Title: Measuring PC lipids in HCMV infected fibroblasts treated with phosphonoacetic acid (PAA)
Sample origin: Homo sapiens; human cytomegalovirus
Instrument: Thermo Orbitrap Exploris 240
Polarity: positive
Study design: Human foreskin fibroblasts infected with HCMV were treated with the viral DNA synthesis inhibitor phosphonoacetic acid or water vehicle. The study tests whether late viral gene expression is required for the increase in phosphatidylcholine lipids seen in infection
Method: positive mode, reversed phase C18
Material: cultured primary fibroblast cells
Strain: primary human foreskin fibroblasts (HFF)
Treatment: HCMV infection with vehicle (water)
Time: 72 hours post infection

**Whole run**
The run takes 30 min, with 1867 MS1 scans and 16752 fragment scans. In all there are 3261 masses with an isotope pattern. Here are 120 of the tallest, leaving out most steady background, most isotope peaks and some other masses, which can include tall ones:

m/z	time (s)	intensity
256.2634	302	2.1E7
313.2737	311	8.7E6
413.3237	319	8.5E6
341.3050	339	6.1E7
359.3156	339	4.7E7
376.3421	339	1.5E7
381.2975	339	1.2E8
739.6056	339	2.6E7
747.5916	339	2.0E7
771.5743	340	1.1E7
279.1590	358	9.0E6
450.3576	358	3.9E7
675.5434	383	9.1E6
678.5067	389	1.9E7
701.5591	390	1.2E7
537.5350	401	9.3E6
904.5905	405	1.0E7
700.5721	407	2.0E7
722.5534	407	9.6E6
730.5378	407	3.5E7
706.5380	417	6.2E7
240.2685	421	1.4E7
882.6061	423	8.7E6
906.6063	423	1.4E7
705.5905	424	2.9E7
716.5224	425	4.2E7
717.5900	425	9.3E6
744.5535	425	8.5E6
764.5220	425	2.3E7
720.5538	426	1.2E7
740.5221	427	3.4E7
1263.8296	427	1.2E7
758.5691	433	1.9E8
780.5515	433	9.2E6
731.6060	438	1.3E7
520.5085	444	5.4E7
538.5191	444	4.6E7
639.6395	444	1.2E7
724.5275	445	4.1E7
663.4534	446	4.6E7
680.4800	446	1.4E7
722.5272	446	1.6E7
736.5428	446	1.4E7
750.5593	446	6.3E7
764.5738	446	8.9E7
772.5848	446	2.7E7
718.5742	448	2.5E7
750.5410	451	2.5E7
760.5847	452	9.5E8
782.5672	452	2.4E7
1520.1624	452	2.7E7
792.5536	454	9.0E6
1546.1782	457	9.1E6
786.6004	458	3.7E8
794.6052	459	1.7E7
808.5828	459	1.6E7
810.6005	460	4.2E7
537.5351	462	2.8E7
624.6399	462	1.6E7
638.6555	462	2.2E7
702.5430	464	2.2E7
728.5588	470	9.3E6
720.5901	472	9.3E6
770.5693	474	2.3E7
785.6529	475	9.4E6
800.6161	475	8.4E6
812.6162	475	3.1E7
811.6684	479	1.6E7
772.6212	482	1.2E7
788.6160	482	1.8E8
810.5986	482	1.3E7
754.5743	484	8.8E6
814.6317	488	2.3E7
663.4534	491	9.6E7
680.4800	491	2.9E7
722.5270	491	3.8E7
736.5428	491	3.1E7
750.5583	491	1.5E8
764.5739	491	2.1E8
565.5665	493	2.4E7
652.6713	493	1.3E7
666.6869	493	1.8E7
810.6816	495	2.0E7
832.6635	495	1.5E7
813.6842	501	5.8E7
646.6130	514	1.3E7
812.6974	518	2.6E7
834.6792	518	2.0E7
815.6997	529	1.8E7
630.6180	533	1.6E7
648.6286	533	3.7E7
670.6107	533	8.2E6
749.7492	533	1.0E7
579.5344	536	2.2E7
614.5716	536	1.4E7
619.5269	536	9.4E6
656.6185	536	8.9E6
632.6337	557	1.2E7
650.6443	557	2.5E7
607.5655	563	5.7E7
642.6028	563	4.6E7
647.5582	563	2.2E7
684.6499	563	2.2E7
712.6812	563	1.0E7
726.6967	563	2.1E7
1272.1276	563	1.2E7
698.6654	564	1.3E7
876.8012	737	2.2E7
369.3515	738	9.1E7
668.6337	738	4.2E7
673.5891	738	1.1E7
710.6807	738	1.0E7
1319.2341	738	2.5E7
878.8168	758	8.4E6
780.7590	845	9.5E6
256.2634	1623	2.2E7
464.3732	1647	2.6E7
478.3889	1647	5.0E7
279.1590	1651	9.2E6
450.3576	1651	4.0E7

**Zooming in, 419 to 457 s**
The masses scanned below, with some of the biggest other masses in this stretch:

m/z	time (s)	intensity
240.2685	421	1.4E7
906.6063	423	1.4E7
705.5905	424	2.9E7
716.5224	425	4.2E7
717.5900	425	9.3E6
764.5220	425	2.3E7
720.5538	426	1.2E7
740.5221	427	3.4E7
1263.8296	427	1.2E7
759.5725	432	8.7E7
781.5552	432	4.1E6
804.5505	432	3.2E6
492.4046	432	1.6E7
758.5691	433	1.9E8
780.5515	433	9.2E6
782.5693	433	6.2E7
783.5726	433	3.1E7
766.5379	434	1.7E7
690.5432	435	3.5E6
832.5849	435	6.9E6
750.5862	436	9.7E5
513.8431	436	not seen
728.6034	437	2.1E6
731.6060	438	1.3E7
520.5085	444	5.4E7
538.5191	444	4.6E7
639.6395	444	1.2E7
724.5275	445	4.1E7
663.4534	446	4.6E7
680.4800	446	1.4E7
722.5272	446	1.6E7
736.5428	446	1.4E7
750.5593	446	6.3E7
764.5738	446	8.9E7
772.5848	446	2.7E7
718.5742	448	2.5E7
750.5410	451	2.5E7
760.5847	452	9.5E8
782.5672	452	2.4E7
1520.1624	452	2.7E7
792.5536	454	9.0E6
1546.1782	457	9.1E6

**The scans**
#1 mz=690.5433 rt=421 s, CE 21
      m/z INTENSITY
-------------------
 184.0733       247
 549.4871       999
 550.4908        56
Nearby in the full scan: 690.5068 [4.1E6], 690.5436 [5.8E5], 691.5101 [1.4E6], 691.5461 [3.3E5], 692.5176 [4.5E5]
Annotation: Likely the lipid PC O-30:1 (C38H76NO7P, [M+H]+). This scan alone may not settle the call. The spectrum may be mixed.
Peak formulas, by exact mass: m/z 184.0733 C5H15NO4P+ | m/z 549.4871 C35H65O4+

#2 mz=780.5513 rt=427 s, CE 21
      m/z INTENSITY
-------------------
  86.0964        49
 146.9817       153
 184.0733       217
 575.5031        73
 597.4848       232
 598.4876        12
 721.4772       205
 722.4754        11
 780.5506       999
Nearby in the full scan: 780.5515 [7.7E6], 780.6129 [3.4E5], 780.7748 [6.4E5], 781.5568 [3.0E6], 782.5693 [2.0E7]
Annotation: The ion is C42H80NNaO8P+. Class: Glycerophospholipids.
Peak formulas, by exact mass: m/z 86.0964 C5H12N+ | m/z 146.9817 C2H5NaO4P+ | m/z 575.5031 C37H67O4+ | m/z 721.4772 C39H71NaO8P+ (loss of C3H9N) | m/z 780.5506 precursor

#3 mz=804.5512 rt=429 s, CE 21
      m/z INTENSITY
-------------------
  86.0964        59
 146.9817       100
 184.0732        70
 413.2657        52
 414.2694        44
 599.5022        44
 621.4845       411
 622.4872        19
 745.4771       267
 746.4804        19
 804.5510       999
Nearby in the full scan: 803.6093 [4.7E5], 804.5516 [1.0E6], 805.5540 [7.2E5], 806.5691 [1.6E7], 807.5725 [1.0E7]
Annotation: Likely formula C44H80NO8P ([M+Na]+, ion C44H80NNaO8P+). Class: Glycerophospholipids.
Peak formulas, by exact mass: m/z 86.0964 C5H12N+ | m/z 146.9817 C2H5NaO4P+ | m/z 745.4771 C41H71NaO8P+ (loss of C3H9N) | m/z 804.5510 precursor

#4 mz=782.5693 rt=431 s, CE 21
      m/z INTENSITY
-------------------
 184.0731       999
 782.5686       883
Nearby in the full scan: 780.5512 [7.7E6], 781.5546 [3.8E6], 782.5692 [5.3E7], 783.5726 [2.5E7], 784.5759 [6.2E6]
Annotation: Comes out with scan 3, and the two masses fit one molecule, C44H80NO8P, as [M+Na]+ there and [M+H]+ here. Lipid PC 36:4 (C44H80NO8P, [M+H]+); chains and positions are not fixed.
Peak formulas, by exact mass: m/z 184.0731 C5H15NO4P+ | m/z 782.5686 precursor

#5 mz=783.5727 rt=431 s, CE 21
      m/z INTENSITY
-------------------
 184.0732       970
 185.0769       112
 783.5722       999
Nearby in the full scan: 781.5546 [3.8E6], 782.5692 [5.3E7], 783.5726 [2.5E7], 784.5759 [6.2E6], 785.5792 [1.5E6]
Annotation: Likely the lipid PC 36:4 (C44H80NO8P, [M+H]+). The selected precursor is its M+1 isotope peak.

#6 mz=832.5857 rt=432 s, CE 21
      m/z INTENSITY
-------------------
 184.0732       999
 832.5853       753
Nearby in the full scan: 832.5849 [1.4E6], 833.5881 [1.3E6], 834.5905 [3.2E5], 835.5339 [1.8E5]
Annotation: Likely formula C48H82NO8P ([M+H]+, ion C48H83NO8P+). Class: Glycerophospholipids.
Peak formulas, by exact mass: m/z 184.0732 C5H15NO4P+ | m/z 832.5853 precursor

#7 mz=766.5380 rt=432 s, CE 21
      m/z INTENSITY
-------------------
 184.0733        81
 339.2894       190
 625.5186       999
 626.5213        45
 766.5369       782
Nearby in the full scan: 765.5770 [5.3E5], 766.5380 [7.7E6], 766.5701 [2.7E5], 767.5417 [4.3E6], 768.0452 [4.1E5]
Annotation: The ion is C43H77NO8P+. Class: Glycerophospholipids.
Peak formulas, by exact mass: m/z 184.0733 C5H15NO4P+ | m/z 339.2894 C21H39O3+ | m/z 625.5186 C41H69O4+ | m/z 766.5369 precursor

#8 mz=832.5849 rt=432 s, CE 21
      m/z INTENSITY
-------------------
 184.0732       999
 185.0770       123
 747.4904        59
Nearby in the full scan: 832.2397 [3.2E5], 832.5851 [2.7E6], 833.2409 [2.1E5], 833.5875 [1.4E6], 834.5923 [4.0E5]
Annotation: Fragments are those of a phosphatidylcholine. Mass fits PC 40:7, C48H82NO8P, as [M+H]+.
Peak formulas, by exact mass: m/z 184.0732 C5H15NO4P+

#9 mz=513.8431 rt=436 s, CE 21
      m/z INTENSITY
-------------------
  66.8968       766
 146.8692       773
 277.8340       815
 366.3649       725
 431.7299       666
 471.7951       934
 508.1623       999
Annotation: Reads as inorganic or metal-containing ion.

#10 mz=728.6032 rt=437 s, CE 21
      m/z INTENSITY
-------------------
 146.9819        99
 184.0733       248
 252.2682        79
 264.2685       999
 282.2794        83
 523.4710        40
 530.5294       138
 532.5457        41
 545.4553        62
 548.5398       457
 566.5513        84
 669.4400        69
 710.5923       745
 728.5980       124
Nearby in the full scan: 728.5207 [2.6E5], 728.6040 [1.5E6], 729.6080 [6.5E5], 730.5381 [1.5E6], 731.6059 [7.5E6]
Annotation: The fragments point to hexosylceramide: HexCer 18:1;O2/18:0, C42H81NO8, [M+H]+.
Peak formulas, by exact mass: m/z 252.2682 C17H34N+ | m/z 264.2685 C18H34N+ | m/z 282.2794 C18H36NO+ | m/z 523.4710 C33H63O4+ | m/z 530.5294 C36H68NO+ | m/z 532.5457 C36H70NO+ | m/z 548.5398 C36H70NO2+ | m/z 566.5513 C36H72NO3+ | m/z 710.5923 C42H80NO7+ (loss of H2O) | m/z 728.5980 precursor

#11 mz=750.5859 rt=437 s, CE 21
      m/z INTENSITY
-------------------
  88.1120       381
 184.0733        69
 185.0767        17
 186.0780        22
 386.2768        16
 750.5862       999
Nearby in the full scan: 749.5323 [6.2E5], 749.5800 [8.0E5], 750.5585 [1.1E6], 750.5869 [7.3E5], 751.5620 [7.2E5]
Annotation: Appears at about the same time as scan 10, and the two masses fit one molecule, C42H81NO8, as [M+H]+ there and [M+Na]+ here. Likely the lipid HexCer 36:1;O2 (C42H81NO8, [M+Na]+). Another ion of the same compound would help confirm this. The spectrum may be mixed.
Peak formulas, by exact mass: m/z 88.1120 C5H14N+ | m/z 750.5862 precursor

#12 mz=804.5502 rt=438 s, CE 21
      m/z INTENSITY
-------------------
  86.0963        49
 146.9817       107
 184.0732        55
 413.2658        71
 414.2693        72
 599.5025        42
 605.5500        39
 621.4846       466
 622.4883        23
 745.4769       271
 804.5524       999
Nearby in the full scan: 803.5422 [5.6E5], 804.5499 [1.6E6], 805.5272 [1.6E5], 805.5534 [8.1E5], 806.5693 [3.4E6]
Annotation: Appears at about the same time as scan 4, and together they fit one molecule, C44H80NO8P, as [M+H]+ there and [M+Na]+ here. That would make the ion C44H80NNaO8P+.
Peak formulas, by exact mass: m/z 86.0963 C5H12N+ | m/z 146.9817 C2H5NaO4P+ | m/z 605.5500 C39H73O4+ | m/z 745.4769 C41H71NaO8P+ (loss of C3H9N) | m/z 804.5524 precursor

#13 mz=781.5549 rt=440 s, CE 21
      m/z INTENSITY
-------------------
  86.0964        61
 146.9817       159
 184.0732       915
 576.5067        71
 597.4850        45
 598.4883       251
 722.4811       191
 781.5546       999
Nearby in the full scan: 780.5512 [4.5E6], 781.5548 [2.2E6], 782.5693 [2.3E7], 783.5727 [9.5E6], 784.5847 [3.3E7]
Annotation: The ion is C42H80NNaO8P+. Class: Glycerophospholipids. The selected precursor is its M+1 isotope peak.

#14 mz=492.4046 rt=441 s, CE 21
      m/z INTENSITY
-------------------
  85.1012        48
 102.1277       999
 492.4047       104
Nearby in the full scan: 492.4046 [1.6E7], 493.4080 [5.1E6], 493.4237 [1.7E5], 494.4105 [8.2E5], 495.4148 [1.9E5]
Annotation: [M+H]+ of C30H53NO4; best candidate, uncertain: CCCCCCNC(=O)CCC(C)C1CCC2C3C(O)CC4CC(O)CCC4(C)C3CC(O)C12C.
Peak formulas, by exact mass: m/z 85.1012 C6H13+ | m/z 102.1277 C6H16N+ | m/z 492.4047 precursor
Possible structures for C30H53NO4 [M+H]+ (probability): CCCCCCNC(=O)CCC(C)C1CCC2C3C(O)CC4CC(O)CCC4(C)C3CC(O)C12C: 0.51 | CCCCCCNC(=O)CCC(C)C1CCC2C3C(O)C(O)C4CC(O)CCC4(C)C3CCC12C (in silico): 0.04 | other: 0.45

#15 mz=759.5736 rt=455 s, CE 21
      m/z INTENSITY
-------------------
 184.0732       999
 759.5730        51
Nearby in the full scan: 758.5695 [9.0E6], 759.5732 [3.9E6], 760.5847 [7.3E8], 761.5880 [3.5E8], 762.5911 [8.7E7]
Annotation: The ion is C42H81NO8P+. Class: Glycerophospholipids. The selected precursor is its M+1 isotope peak.

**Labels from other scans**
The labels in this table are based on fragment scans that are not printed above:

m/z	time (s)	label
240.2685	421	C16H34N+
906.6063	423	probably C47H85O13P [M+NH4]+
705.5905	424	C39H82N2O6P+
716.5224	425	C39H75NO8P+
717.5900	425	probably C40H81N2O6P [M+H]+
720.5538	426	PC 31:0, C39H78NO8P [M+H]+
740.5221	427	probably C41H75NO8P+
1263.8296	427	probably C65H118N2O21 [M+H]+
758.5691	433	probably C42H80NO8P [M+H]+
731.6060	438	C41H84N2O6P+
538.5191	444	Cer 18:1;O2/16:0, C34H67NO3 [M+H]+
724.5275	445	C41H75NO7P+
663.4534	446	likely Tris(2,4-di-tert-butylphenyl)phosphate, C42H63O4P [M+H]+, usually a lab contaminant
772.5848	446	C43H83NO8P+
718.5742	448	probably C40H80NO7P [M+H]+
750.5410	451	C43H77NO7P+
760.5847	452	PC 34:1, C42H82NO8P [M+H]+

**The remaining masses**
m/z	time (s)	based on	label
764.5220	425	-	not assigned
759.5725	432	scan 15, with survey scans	probably an isotope peak of 758.5691
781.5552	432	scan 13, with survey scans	probably an isotope peak of 780.5515
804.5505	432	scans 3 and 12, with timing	probably [M+Na]+ of the molecule that gives 782.5693 (PC 36:4)
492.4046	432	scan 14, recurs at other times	tentatively CCCCCCNC(=O)CCC(C)C1CCC2C3C(O)CC4CC(O)CCC4(C)C3CC(O)C12C, C30H53NO4 [M+H]+ (perhaps background, or a peak's tail)
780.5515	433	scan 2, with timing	probably [M+Na]+ of the molecule that gives 758.5691 (C42H80NO8P)
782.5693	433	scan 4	PC 36:4, C44H80NO8P [M+H]+
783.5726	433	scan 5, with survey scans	probably an isotope peak of 782.5693
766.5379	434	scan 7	C43H77NO8P+
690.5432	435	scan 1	likely PC O-30:1, C38H76NO7P [M+H]+ (the spectrum may be mixed)
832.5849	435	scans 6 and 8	PC 40:7, C48H82NO8P [M+H]+
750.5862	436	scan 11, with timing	probably [M+Na]+ of the molecule that gives 728.6034 (HexCer 18:1;O2/18:0)
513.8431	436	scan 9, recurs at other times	probably an inorganic or metal-containing ion (not in the survey scan, so doubtful) (perhaps background, or a peak's tail)
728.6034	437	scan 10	HexCer 18:1;O2/18:0, C42H81NO8 [M+H]+
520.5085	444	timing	probably [M+H-H2O]+ of the molecule that gives 538.5191 (Cer 18:1;O2/16:0)
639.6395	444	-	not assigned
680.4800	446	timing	probably [M+NH4]+ of the molecule that gives 663.4534 (likely Tris(2,4-di-tert-butylphenyl)phosphate), usually a lab contaminant
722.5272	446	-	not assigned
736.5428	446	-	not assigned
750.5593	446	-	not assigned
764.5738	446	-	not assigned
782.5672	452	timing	probably [M+Na]+ of the molecule that gives 760.5847 (PC 34:1)
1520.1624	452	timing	probably [2M+H]+ of the molecule that gives 760.5847 (PC 34:1)
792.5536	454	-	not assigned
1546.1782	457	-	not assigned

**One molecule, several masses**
- At 433 s, 2 masses probably come from one molecule, PC 36:4 (C44H80NO8P): 782.5693 [M+H]+ and 804.5505 [M+Na]+.
- At 433 s, 2 masses probably come from one molecule, C42H80NO8P: 758.5691 [M+H]+ and 780.5515 [M+Na]+.
- At 437 s, 2 masses probably come from one molecule, HexCer 18:1;O2/18:0 (C42H81NO8): 728.6034 [M+H]+ and 750.5862 [M+Na]+.
- At 444 s, 2 masses probably come from one molecule, Cer 18:1;O2/16:0 (C34H67NO3): 538.5191 [M+H]+ and 520.5085 [M+H-H2O]+.
- At 446 s, 2 masses probably come from one molecule, likely Tris(2,4-di-tert-butylphenyl)phosphate (C42H63O4P), usually a lab contaminant: 663.4534 [M+H]+ and 680.4800 [M+NH4]+.
- At 452 s, 3 masses probably come from one molecule, PC 34:1 (C42H82NO8P): 760.5847 [M+H]+, 782.5672 [M+Na]+ and 1520.1624 [2M+H]+.